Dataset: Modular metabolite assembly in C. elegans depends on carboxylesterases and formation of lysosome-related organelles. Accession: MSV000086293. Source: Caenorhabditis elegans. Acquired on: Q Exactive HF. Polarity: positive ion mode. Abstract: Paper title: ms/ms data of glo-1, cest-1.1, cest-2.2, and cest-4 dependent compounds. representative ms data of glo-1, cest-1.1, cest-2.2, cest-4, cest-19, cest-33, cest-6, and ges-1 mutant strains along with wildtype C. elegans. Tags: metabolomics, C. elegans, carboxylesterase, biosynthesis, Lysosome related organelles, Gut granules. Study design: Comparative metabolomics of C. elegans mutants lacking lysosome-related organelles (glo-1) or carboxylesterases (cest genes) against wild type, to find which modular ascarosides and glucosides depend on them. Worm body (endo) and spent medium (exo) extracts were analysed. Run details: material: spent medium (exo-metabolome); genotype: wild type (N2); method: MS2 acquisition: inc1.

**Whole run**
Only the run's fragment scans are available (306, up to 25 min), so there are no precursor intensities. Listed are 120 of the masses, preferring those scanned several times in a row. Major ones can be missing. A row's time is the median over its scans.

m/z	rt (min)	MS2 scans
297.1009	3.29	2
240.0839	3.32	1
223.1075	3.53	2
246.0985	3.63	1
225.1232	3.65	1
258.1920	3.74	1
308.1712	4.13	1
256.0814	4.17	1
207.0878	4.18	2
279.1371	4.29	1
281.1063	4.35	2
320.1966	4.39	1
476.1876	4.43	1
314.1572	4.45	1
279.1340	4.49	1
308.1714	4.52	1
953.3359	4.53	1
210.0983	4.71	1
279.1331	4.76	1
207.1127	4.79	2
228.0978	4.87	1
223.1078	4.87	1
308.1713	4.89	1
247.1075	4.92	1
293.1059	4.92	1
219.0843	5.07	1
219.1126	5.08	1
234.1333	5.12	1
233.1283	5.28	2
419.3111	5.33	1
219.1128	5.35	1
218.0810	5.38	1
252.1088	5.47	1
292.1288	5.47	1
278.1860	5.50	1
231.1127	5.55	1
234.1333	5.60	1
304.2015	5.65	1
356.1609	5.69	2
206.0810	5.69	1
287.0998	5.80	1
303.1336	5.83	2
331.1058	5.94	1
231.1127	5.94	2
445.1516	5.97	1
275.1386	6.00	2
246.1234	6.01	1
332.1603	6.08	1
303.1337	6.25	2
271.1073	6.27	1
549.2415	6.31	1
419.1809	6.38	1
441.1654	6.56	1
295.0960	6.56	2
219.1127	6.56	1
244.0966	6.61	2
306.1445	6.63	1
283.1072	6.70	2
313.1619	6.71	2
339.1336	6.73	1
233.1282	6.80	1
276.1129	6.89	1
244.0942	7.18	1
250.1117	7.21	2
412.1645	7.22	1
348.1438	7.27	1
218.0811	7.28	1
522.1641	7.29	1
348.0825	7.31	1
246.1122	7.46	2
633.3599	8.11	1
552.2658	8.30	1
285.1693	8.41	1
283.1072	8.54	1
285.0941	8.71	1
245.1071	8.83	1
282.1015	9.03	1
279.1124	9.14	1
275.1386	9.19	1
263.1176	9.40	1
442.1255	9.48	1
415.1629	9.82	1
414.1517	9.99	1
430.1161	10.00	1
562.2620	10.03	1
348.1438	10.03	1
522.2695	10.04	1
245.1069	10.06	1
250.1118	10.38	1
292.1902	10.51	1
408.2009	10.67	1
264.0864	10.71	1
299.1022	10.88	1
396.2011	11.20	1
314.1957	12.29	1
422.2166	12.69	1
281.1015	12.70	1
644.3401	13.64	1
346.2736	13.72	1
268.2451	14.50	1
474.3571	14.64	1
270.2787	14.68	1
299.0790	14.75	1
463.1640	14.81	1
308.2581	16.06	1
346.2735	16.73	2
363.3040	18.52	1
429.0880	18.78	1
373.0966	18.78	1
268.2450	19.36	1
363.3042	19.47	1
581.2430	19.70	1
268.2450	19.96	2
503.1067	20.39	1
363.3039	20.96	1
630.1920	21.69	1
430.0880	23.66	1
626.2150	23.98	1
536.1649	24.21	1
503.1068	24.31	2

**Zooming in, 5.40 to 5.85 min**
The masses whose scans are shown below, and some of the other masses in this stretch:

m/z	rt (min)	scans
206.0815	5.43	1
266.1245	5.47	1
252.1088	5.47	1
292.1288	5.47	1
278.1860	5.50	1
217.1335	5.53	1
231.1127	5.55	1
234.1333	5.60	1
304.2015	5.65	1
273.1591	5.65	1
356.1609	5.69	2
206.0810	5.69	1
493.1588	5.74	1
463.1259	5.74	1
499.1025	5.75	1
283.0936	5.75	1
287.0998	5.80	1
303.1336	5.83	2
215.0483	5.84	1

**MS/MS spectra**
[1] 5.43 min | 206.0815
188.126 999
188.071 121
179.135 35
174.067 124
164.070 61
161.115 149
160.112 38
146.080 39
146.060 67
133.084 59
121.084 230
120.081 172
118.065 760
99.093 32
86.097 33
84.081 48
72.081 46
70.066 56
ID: Best ion formula, uncertain: C11H12NO3+. A better scan would help confirm this.

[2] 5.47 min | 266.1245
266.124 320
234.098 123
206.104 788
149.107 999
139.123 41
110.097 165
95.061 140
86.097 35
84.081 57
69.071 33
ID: Losses from the precursor: CH4O to 234.098, C2H4O2 to 206.104. Candidate ion formulas, none certain: C11H16N5O3+ 0.69. If right, neutral C11H15N5O3, [M+H]+. Assuming C11H16N5O3+: assigned ions: 206.104 C9H12N5O+, 149.107 C9H13N2+, 139.123 C8H15N2+, 110.097 C7H12N+, 95.061 C5H7N2+, 84.081 C5H10N+.

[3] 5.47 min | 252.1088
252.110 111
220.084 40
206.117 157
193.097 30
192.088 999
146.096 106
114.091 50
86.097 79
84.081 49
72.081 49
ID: Losses from the precursor: C2H4O2 to 192.088. By mass alone: 146.096 C10H12N+, 86.097 C5H12N+.

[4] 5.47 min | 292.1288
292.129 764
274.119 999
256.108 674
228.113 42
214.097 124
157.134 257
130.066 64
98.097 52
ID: Formula only (level 4): C14H17N3O4, [M+H]+.
Fragment ions: 98.097 = C6H12N+ | 130.066 = C9H8N+ | 214.097 = C12H12N3O+ (C2H6O3 lost) | 256.108 = C14H14N3O2+ (2 H2O lost) | 274.119 = C14H16N3O3+ (H2O lost) | 292.129 = C14H18N3O4+ (precursor)

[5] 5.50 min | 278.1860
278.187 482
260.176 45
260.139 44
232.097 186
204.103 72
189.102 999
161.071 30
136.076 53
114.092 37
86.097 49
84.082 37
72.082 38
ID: Best ion formula, uncertain: C15H24N3O2+. Estimated probability 0.81.
Fragment ions: 86.097 = C5H12N+ | 136.076 = C8H10NO+ | 189.102 = C11H13N2O+ (C4H11NO lost) | 204.103 = C12H14NO2+ (C3H10N2 lost) | 260.176 = C15H22N3O+ (H2O lost) | 278.187 = C15H24N3O2+ (precursor)

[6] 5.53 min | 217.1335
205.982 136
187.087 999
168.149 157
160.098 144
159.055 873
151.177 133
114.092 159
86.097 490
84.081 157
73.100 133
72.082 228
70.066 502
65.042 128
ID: C13H17N2O+; most likely C13H16N2O as [M+H]+. No structure assigned. Estimated probability 0.72.
Fragment ions: 70.066 = C4H8N+ | 72.082 = C4H10N+ | 73.100 = C5H13+ | 84.081 = C5H10N+ | 86.097 = C5H12N+ | 114.092 = C6H12NO+ | 159.055 = C9H7N2O+ (C4H10 lost) | 187.087 = C11H11N2O+ (C2H6 lost)

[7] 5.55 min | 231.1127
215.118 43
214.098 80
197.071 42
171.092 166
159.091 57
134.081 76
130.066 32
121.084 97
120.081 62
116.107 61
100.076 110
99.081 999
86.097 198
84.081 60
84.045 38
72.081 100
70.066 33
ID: C13H15N2O2+; most likely C13H14N2O2 as [M+H]+. No structure assigned. Estimated probability 0.75.
Fragment ions: 72.081 = C4H10N+ | 84.081 = C5H10N+ | 99.081 = C6H11O+ | 100.076 = C5H10NO+ | 120.081 = C8H10N+ | 159.091 = C10H11N2+ (C3H4O2 lost) | 171.092 = C11H11N2+ (C2H4O2 lost) | 197.071 = C12H9N2O+

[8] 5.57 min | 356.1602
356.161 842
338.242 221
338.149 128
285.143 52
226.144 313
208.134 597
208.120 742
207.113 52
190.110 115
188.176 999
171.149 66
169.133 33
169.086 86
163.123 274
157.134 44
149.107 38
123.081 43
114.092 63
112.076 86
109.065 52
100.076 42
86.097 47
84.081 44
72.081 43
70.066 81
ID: Best ion formula, uncertain: C19H22N3O4+. Estimated probability 0.63.
Fragment ions: 70.066 = C4H8N+ | 72.081 = C4H10N+ | 84.081 = C5H10N+ | 86.097 = C5H12N+ | 100.076 = C5H10NO+ | 109.065 = C7H9O+ | 112.076 = C6H10NO+ | 114.092 = C6H12NO+ | 123.081 = C8H11O+ | 163.123 = C10H15N2+ | 169.086 = C9H13O3+ | 190.110 = C11H14N2O+• | 207.113 = C11H15N2O2+ | 208.120 = C11H16N2O2+• | 208.134 = C12H18NO2+ | 356.161 = C19H22N3O4+ (precursor)

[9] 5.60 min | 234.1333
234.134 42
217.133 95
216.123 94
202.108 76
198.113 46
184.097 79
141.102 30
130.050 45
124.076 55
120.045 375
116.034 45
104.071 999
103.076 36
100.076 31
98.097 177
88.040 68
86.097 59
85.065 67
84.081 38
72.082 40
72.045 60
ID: Tentatively Methyl pantothenate, COC(=O)CCNC(=O)C(O)C(C)(C)CO (C10H19NO5, [M+H]+). Estimated probability 0.60. Likely class: Carboxylic acids and derivatives.
Ranked candidates for C10H19NO5 [M+H]+: Methyl pantothenate, COC(=O)CCNC(=O)C(O)C(C)(C)CO (60%) | none of these (40%)
Fragment ions: 72.045 = C3H6NO+ | 72.082 = C4H10N+ | 85.065 = C5H9O+ | 86.097 = C5H12N+ | 88.040 = C3H6NO2+ | 98.097 = C6H12N+ | 104.071 = C4H10NO2+ | 116.034 = C4H6NO3+ | 120.045 = C7H6NO+ | 124.076 = C7H10NO+ | 130.050 = C5H8NO3+ | 184.097 = C9H14NO3+ | 198.113 = C10H16NO3+ (2 H2O lost) | 202.108 = C9H16NO4+ (CH4O lost) | 216.123 = C10H18NO4+ (H2O lost) | 234.134 = C10H20NO5+ (precursor)

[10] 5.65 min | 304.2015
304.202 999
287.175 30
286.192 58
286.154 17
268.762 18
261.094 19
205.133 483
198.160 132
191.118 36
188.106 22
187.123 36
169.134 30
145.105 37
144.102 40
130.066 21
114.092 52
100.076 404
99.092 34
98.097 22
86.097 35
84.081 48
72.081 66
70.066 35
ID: C17H26N3O2+; most likely C17H25N3O2 as [M+H]+. No structure assigned. Estimated probability 0.74.
Fragment ions: 70.066 = C4H8N+ | 72.081 = C4H10N+ | 84.081 = C5H10N+ | 86.097 = C5H12N+ | 98.097 = C6H12N+ | 99.092 = C5H11N2+ | 100.076 = C5H10NO+ | 114.092 = C6H12NO+ | 130.066 = C9H8N+ | 144.102 = C7H14NO2+ | 169.134 = C9H17N2O+ | 187.123 = C12H15N2+ | 191.118 = C11H15N2O+ | 198.160 = C10H20N3O+ | 205.133 = C12H17N2O+ (C5H9NO lost) | 286.192 = C17H24N3O+ (H2O lost) | 287.175 = C17H23N2O2+ (NH3 lost) | 304.202 = C17H26N3O2+ (precursor)

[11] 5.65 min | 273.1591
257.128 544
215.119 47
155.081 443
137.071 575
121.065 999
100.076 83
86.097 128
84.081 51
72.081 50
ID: Candidate ion formulas, none certain: C16H21N2O2+ 0.64. If right, neutral C16H20N2O2, [M+H]+. Assuming C16H21N2O2+: peaks explained: 257.128 C15H17N2O2+, 215.119 C13H15N2O+, 155.081 C7H11N2O2+, 137.071 C7H9N2O+, 121.065 C8H9O+, 100.076 C5H10NO+, 86.097 C5H12N+, 84.081 C5H10N+, 72.081 C4H10N+.

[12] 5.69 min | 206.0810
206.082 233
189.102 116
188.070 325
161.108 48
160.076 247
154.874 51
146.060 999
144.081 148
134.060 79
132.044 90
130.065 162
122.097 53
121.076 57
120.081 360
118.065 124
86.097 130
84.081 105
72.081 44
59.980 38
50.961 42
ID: C11H12NO3+; most likely C11H11NO3 as [M+H]+. No structure assigned. Estimated probability 0.79.
Ranked candidates for C11H11NO3 [M+H]+: O=C(CO)OCc1c[nH]c2ccccc12 (in silico) (12%) | Indolelactic acid, O=C(O)C(O)Cc1c[nH]c2ccccc12 (7%) | none of these (81%)
Fragment ions: 118.065 = C8H8N+ (C3H4O3 lost) | 120.081 = C8H10N+ (C3H2O3 lost) | 122.097 = C8H12N+ (C3O3 lost) | 130.065 = C9H8N+ (C2H4O3 lost) | 132.044 = C8H6NO+ (C3H6O2 lost) | 134.060 = C8H8NO+ (C3H4O2 lost) | 144.081 = C10H10N+ (CH2O3 lost) | 146.060 = C9H8NO+ (C2H4O2 lost) | 160.076 = C10H10NO+ (CH2O2 lost) | 206.082 = C11H12NO3+ (precursor)

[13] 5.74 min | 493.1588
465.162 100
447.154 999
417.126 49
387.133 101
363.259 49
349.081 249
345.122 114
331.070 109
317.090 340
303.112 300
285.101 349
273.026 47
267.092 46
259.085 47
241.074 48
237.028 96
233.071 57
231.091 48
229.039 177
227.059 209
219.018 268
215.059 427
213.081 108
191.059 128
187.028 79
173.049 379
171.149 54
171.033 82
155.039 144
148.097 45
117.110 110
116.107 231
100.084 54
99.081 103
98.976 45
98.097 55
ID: Losses from the precursor: CH2O2 to 447.154. By mass alone: 116.107 C6H14NO+, 99.081 C6H11O+, 98.097 C6H12N+.

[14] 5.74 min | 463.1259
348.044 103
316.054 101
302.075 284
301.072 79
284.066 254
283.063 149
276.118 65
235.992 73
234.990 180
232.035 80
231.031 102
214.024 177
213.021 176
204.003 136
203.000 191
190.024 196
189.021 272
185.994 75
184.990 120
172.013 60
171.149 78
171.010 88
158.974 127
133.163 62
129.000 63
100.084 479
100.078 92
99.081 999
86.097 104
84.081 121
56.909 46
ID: Losses from the precursor: C6H12O6 to 283.063. By mass alone: 99.081 C6H11O+, 86.097 C5H12N+, 84.081 C5H10N+.

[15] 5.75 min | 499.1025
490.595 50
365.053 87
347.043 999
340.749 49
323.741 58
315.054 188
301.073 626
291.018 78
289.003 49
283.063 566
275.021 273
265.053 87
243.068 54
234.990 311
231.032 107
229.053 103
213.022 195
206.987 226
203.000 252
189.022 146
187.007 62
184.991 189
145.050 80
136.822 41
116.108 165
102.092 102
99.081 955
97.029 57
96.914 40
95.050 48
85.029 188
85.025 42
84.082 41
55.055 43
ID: By mass alone: 145.050 C6H9O4+, 116.108 C6H14NO+, 102.092 C5H12NO+, 99.081 C6H11O+, 97.029 C5H5O2+.

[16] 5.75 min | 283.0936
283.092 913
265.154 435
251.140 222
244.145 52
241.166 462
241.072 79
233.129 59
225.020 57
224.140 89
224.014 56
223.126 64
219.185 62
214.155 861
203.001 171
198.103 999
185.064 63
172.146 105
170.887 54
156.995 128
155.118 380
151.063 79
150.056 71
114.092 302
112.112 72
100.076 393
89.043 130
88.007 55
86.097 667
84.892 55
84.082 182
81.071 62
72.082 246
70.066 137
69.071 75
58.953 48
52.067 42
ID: By mass alone: 155.118 C8H15N2O+, 114.092 C6H12NO+, 100.076 C5H10NO+, 86.097 C5H12N+, 84.082 C5H10N+, 81.071 C6H9+.

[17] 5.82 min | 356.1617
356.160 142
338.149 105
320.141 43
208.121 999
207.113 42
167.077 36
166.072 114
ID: By mass alone: 166.072 C6H8N5O+. Candidate ion formulas, none certain: C19H22N3O4+ 0.11.

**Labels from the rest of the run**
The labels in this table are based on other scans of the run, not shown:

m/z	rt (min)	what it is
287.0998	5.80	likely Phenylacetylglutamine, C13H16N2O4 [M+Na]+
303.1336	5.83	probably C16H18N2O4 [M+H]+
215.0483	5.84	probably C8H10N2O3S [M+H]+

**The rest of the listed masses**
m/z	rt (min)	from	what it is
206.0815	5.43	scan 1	tentatively C11H12NO3+
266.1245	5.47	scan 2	unknown
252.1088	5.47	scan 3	unknown
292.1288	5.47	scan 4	probably C14H17N3O4 [M+H]+
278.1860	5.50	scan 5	tentatively C15H24N3O2+
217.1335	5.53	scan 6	probably C13H16N2O [M+H]+
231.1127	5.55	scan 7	probably C13H14N2O2 [M+H]+
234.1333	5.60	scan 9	tentatively Methyl pantothenate, C10H19NO5 [M+H]+
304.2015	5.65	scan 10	probably C17H25N3O2 [M+H]+
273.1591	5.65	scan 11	unknown
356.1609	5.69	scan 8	tentatively C19H22N3O4+
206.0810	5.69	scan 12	probably C11H11NO3 [M+H]+
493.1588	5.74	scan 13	unknown
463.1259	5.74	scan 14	unknown
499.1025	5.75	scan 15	unknown
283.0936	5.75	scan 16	unknown